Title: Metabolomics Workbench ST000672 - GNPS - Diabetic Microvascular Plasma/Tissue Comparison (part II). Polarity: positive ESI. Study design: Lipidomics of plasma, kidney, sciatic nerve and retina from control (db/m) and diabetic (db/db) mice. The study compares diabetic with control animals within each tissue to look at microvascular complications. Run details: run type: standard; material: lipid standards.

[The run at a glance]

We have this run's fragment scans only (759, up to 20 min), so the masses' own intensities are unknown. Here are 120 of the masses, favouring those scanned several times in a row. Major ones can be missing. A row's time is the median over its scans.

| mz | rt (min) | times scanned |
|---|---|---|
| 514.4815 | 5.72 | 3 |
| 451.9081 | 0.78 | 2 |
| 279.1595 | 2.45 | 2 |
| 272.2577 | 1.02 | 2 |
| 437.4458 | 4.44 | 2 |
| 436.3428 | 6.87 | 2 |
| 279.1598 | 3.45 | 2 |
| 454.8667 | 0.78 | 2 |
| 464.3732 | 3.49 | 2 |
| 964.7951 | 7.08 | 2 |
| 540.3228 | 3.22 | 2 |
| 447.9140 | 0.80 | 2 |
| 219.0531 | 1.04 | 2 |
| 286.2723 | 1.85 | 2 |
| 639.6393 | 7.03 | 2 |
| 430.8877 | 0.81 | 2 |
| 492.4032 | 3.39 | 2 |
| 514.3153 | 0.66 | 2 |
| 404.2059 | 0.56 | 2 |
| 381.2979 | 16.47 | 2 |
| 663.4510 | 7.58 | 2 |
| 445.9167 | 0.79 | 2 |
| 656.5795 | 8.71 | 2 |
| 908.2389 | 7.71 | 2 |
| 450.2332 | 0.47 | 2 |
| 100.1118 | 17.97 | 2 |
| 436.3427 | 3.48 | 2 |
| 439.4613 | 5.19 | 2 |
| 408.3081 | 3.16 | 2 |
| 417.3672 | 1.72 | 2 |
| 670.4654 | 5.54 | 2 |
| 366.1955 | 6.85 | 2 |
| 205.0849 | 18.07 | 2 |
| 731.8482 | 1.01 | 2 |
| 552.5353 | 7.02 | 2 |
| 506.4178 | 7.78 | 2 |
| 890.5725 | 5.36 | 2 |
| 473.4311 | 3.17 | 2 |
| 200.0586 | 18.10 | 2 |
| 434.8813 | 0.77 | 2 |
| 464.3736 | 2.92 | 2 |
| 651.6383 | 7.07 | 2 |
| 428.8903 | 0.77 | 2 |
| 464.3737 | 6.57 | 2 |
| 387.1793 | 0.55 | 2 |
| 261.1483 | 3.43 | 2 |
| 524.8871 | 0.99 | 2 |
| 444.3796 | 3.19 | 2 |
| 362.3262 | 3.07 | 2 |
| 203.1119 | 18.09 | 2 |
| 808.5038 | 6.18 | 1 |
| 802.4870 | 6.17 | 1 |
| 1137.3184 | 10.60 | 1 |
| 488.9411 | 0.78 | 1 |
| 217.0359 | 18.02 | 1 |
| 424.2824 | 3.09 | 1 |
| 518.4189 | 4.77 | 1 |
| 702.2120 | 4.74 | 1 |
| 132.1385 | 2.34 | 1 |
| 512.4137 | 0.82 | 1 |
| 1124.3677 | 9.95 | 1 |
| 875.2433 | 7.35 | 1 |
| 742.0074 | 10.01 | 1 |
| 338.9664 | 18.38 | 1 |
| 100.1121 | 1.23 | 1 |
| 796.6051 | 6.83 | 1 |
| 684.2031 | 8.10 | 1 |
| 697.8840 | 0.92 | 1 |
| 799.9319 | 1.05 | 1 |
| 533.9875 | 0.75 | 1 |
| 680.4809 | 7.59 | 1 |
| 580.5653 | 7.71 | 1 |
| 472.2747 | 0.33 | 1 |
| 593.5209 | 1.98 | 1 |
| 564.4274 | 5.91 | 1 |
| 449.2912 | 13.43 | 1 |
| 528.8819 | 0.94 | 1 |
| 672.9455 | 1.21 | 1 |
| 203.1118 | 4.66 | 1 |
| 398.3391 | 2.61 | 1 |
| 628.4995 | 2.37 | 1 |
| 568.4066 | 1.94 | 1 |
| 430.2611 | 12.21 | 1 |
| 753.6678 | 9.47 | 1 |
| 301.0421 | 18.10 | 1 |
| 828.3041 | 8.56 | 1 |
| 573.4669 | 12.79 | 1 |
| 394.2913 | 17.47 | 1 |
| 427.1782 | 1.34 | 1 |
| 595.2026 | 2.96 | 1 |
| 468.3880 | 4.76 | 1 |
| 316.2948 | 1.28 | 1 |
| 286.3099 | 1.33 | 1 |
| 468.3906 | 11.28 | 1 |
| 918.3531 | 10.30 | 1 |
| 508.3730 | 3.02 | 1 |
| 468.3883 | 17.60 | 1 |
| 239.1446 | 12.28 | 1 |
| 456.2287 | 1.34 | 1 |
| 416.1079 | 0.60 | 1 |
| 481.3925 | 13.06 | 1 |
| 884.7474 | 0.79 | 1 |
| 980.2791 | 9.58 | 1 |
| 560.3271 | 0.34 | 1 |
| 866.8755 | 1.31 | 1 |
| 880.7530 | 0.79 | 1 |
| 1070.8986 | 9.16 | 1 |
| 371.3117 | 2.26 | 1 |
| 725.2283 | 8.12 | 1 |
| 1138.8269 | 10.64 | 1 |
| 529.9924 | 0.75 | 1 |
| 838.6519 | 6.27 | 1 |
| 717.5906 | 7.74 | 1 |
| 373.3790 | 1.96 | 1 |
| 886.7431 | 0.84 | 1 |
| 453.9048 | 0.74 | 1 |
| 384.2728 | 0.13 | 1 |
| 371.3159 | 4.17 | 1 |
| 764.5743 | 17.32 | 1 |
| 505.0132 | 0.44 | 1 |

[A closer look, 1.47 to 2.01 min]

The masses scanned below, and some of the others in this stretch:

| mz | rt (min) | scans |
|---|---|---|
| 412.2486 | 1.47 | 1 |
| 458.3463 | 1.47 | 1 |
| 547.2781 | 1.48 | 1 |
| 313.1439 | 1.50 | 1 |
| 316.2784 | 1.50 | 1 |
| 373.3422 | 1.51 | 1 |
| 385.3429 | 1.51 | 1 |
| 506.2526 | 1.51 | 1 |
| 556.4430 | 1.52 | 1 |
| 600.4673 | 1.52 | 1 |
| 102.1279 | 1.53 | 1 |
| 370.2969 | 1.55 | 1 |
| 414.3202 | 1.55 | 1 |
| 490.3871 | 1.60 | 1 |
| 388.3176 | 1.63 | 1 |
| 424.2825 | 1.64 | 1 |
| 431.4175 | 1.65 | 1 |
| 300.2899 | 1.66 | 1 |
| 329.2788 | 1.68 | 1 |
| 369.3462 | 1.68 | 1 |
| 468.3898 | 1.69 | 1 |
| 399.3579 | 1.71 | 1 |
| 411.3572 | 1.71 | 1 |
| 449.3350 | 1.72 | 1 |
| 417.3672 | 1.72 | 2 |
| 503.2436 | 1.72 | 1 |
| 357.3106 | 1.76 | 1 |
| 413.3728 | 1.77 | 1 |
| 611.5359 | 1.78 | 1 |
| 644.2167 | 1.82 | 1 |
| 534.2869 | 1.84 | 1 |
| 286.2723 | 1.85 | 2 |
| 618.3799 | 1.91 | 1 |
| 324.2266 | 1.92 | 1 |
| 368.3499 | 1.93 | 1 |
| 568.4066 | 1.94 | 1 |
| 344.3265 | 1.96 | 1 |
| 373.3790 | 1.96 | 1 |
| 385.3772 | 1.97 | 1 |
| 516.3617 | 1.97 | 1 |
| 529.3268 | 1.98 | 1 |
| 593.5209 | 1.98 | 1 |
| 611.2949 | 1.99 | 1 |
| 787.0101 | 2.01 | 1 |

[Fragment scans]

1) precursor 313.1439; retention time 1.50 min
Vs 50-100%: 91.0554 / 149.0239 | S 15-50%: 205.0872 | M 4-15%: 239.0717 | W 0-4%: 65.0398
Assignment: Likely Benzyl butyl phthalate, CCCCOC(=O)c1ccccc1C(=O)OCc1ccccc1 or a close isomer (C19H20O4, [M+H]+). Likely class: Benzene and substituted derivatives.
Fragment ions: 239.0717 = C15H11O3+ (loss of C4H10O) | 205.0872 = C12H13O3+ (loss of C7H8O) | 149.0239 = C8H5O3+ (loss of C11H16O) | 91.0554 = C7H7+
Structure candidates for C19H20O4 [M+H]+, most likely first: Benzyl butyl phthalate, CCCCOC(=O)c1ccccc1C(=O)OCc1ccccc1 (45%) | other (55%)

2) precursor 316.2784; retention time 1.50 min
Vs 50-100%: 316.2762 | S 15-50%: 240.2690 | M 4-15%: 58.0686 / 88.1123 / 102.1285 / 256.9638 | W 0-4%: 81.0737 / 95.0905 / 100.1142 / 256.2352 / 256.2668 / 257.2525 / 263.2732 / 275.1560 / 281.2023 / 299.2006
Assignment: Low-mass fragments fit 102.1285 C6H16N+, 88.1123 C5H14N+. Formula: undetermined. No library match.

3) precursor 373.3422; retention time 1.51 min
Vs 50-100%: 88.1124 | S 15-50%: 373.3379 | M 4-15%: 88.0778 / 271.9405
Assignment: Low-mass fragments fit 88.1124 C5H14N+. Tentative formulas, best first: C21H45N2O3+, score 0.28. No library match.

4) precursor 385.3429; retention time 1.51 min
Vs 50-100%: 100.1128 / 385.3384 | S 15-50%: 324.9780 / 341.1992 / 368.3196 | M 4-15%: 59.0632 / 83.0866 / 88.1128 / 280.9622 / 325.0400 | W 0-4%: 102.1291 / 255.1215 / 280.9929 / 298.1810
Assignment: Precursor loses NH3 to 368.3196. Tentative formulas, best first: C22H45N2O3+, score 0.90. If right, neutral C22H44N2O3, [M+H]+. If C22H45N2O3+: peaks explained: 368.3196 C22H42NO3+, 100.1128 C6H14N+, 88.1128 C5H14N+, 83.0866 C6H11+. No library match.

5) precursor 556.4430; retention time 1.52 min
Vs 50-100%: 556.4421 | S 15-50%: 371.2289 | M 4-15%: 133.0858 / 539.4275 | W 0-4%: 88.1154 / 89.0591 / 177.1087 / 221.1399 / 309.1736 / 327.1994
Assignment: Tentatively Octaethylene glycol monododecyl ether, CCCCCCCCCCCCOCCOCCOCCOCCOCCOCCOCCOCCO or a related isomer (C28H58O9, [M+NH4]+).
Fragment ions: 556.4421 = C28H62NO9+ precursor | 371.2289 = C16H35O9+ (loss of C12H27N) | 327.1994 = C14H31O8+ | 221.1399 = C10H21O5+ | 133.0858 = C6H13O3+ | 89.0591 = C4H9O2+
Structure candidates for C28H58O9 [M+NH4]+, most likely first: Octaethylene glycol monododecyl ether, CCCCCCCCCCCCOCCOCCOCCOCCOCCOCCOCCOCCO (34%) | CCCCCCCCCCC(C)OCCOCCOCCOCCOCCOCCOCCOCCO (in silico) (4%) | other (62%)

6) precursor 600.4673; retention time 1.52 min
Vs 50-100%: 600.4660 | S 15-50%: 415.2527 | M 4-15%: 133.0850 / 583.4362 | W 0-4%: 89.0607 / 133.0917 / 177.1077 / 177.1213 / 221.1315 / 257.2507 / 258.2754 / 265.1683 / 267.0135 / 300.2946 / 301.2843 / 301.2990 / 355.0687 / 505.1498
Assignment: Tentatively Polidocanol, CCCCCCCCCCCCOCCOCCOCCOCCOCCOCCOCCOCCOCCO or a related isomer (C30H62O10, [M+NH4]+). A better scan would help confirm this.
Fragment ions: 600.4660 = C30H66NO10+ precursor | 415.2527 = C18H39O10+ (loss of C12H27N) | 221.1315 = C17H17+ | 133.0850 = C6H13O3+ | 89.0607 = C4H9O2+

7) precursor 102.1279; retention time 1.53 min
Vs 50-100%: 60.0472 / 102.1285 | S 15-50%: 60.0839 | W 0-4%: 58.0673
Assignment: Ion formula probably C6H16N+.

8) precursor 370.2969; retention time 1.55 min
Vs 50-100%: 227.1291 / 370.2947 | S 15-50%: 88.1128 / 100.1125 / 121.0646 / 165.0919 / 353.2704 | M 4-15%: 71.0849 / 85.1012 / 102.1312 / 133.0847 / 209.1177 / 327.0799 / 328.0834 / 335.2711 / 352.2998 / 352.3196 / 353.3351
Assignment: Ion formula C21H40NO4+; adduct and structure open.
Fragment ions: 370.2947 = C21H40NO4+ precursor | 353.2704 = C21H37O4+ (loss of NH3) | 227.1291 = C12H19O4+ (loss of C9H21N) | 165.0919 = C10H13O2+ | 121.0646 = C8H9O+ | 85.1012 = C6H13+ | 71.0849 = C5H11+

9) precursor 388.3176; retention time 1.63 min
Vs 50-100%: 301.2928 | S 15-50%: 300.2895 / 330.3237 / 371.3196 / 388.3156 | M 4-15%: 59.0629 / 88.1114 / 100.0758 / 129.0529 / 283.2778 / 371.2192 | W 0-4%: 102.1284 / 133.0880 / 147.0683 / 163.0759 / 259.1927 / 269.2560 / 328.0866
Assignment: Ion formula probably C25H42NO2+. A better scan would help confirm this. Some main peaks are unassigned, so the spectrum may be mixed.

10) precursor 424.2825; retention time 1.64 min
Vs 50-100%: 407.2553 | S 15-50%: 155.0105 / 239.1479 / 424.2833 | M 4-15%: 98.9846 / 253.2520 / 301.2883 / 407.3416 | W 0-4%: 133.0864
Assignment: Precursor loses NH3 to 407.2553. Tentative formulas, best first: C20H43NO6P+, score 0.50; C25H39NNaO3+, score 0.15. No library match.

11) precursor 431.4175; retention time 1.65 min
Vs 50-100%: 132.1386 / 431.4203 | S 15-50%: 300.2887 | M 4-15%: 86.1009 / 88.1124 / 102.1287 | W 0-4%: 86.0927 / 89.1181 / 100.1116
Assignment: Low-mass fragments fit 132.1386 C7H18NO+, 102.1287 C6H16N+, 88.1124 C5H14N+. Tentative formulas, best first: C25H55N2O3+, score 0.08. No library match.

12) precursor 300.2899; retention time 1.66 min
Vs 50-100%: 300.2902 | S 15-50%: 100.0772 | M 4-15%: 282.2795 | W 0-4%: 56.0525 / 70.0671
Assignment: A weak lead: SPB 18:1;O2, C18H37NO2, [M+H]+.
Fragment ions: 300.2902 = C18H38NO2+ precursor | 282.2795 = C18H36NO+ (loss of H2O) | 100.0772 = C5H10NO+

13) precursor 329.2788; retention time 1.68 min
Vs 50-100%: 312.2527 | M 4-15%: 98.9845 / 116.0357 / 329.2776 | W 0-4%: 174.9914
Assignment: Precursor loses NH3 to 312.2527. Tentative formulas, best first: C18H37N2O3+, score 0.92. If right, neutral C18H36N2O3, [M+H]+. If C18H37N2O3+: fragments: 312.2527 C18H34NO3+, 116.0357 C4H6NO3+. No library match.

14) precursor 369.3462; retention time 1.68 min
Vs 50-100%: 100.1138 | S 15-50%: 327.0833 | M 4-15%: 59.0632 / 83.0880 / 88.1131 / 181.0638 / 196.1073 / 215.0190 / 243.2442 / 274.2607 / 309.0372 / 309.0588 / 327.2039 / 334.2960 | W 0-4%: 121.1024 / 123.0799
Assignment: Low-mass fragments fit 100.1138 C6H14N+. Tentative formulas, best first: C22H45N2O2+, score 0.20. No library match.

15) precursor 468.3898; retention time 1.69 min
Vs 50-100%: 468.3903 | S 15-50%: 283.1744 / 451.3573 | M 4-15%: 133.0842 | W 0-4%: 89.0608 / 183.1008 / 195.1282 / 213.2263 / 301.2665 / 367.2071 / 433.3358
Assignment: Ion formula probably C24H54NO7+. This spectrum alone may not be enough to confirm it.

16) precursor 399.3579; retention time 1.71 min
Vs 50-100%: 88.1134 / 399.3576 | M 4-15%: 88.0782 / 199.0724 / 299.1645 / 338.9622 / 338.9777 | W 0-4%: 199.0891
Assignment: Low-mass fragments fit 88.1134 C5H14N+. Tentative formulas, best first: C23H47N2O3+, score 0.18. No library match.

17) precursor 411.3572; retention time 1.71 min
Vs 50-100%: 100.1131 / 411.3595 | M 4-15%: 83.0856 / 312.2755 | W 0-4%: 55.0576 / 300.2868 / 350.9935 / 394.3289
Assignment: Ion formula C24H47N2O3+; adduct and structure open.
Fragment ions: 411.3595 = C24H47N2O3+ precursor | 394.3289 = C24H44NO3+ (loss of NH3) | 100.1131 = C6H14N+ | 83.0856 = C6H11+

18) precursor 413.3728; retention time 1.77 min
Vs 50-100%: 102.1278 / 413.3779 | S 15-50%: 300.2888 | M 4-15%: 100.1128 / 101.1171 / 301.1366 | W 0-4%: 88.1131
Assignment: Tentative formulas, best first: C24H49N2O3+, score 0.70. If right, neutral C24H48N2O3, [M+H]+. If C24H49N2O3+: assigned ions: 300.2888 C18H38NO2+, 102.1278 C6H16N+, 100.1128 C6H14N+. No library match.

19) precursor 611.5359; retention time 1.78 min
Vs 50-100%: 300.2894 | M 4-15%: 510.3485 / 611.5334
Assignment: A weak lead: Cer 36:3;O4, C36H67NO5, [M+NH4]+.
Fragment ions: 611.5334 = C36H71N2O5+ precursor | 300.2894 = C18H38NO2+

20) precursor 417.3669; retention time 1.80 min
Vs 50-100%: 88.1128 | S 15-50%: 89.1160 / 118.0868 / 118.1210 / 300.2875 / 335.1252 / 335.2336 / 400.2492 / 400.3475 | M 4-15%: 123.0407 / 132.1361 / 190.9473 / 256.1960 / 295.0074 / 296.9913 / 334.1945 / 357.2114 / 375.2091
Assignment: Low-mass fragments fit 118.0868 C5H12NO2+, 88.1128 C5H14N+. Formula: undetermined. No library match.

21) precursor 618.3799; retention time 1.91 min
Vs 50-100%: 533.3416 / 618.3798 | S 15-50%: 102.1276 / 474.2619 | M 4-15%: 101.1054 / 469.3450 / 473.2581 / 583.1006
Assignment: Low-mass fragments fit 102.1276 C6H16N+. Tentative formulas, best first: C38H52NO6+, score 0.14. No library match.

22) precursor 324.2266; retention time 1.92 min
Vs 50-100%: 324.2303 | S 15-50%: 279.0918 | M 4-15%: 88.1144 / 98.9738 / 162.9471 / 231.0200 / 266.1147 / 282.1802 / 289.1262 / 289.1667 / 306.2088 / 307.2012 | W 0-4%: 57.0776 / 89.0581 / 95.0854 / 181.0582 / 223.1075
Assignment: Precursor loses NH3 to 307.2012, C3H6 to 282.1802. Formula: undetermined. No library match.

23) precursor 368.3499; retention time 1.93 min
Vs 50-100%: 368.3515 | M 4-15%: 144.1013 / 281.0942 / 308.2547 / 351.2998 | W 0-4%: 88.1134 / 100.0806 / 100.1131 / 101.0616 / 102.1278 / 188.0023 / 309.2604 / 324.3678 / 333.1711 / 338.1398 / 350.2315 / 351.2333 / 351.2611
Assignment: Low-mass fragments fit 102.1278 C6H16N+, 100.1131 C6H14N+, 88.1134 C5H14N+. Formula: undetermined. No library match.

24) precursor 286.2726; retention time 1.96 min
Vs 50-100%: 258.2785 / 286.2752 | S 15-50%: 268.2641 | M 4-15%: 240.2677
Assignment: Ion formula probably C17H36NO2+.
Fragment ions: 286.2752 = C17H36NO2+ precursor | 268.2641 = C17H34NO+ (loss of H2O) | 258.2785 = C16H36NO+ (loss of CO) | 240.2677 = C16H34N+ (loss of CH2O2)

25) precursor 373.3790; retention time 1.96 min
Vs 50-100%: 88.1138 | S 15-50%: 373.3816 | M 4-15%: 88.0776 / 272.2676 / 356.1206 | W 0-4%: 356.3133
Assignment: Low-mass fragments fit 88.1138 C5H14N+. Tentative formulas, best first: C22H49N2O2+, score 0.09. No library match.

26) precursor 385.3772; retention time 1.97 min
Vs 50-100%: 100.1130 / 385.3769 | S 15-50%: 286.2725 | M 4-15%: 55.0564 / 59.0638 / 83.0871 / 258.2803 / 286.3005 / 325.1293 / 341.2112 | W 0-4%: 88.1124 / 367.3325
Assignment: Low-mass fragments fit 100.1130 C6H14N+, 83.0871 C6H11+. Tentative formulas, best first: C23H49N2O2+, score 0.46. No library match.

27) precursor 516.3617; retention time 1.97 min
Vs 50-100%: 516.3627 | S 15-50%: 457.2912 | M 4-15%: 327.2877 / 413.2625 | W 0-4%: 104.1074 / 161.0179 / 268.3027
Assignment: Precursor loses C3H9N to 457.2912. Low-mass fragments fit 104.1074 C5H14NO+. Formula: undetermined. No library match.

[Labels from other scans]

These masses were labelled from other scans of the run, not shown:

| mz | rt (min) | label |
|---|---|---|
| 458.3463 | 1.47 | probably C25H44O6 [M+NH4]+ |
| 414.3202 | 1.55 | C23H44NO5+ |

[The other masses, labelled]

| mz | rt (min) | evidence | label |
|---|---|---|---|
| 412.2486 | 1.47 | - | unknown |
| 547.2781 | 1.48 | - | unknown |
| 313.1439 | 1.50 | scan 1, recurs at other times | likely Benzyl butyl phthalate or an isomer, C19H20O4 [M+H]+, usually a lab contaminant (perhaps background, or a peak's tail) |
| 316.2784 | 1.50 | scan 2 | unknown |
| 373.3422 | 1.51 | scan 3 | unknown |
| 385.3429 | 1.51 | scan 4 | unknown |
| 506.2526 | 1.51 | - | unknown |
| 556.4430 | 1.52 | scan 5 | tentatively Octaethylene glycol monododecyl ether or an isomer, C28H58O9 [M+NH4]+, usually a lab contaminant |
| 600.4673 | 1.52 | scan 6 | tentatively Polidocanol or an isomer, C30H62O10 [M+NH4]+, usually a lab contaminant |
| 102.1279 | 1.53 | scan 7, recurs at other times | tentatively C6H16N+ (perhaps background, or a peak's tail) |
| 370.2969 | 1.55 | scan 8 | C21H40NO4+ |
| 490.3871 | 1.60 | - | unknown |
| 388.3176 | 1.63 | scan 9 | tentatively C25H42NO2+ (the spectrum may be mixed) |
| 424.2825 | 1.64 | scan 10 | unknown |
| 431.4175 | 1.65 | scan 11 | unknown |
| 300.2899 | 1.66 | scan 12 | tentatively SPB 18:1;O2, C18H37NO2 [M+H]+ |
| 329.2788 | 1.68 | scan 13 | unknown |
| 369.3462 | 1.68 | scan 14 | unknown |
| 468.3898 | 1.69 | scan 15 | tentatively C24H54NO7+ |
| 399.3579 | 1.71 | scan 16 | unknown |
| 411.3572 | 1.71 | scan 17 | C24H47N2O3+ |
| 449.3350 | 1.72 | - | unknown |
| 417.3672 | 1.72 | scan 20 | unknown |
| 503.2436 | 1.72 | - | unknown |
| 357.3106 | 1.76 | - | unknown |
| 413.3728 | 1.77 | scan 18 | unknown |
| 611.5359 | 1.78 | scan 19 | tentatively Cer 36:3;O4, C36H67NO5 [M+NH4]+ |
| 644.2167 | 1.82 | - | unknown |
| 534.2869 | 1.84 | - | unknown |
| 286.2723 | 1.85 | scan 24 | tentatively C17H36NO2+ |
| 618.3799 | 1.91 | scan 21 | unknown |
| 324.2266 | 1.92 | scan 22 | unknown |
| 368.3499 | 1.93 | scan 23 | unknown |
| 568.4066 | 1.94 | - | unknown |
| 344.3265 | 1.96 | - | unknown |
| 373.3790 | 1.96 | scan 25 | unknown |
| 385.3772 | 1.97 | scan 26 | unknown |
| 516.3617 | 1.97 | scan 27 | unknown |
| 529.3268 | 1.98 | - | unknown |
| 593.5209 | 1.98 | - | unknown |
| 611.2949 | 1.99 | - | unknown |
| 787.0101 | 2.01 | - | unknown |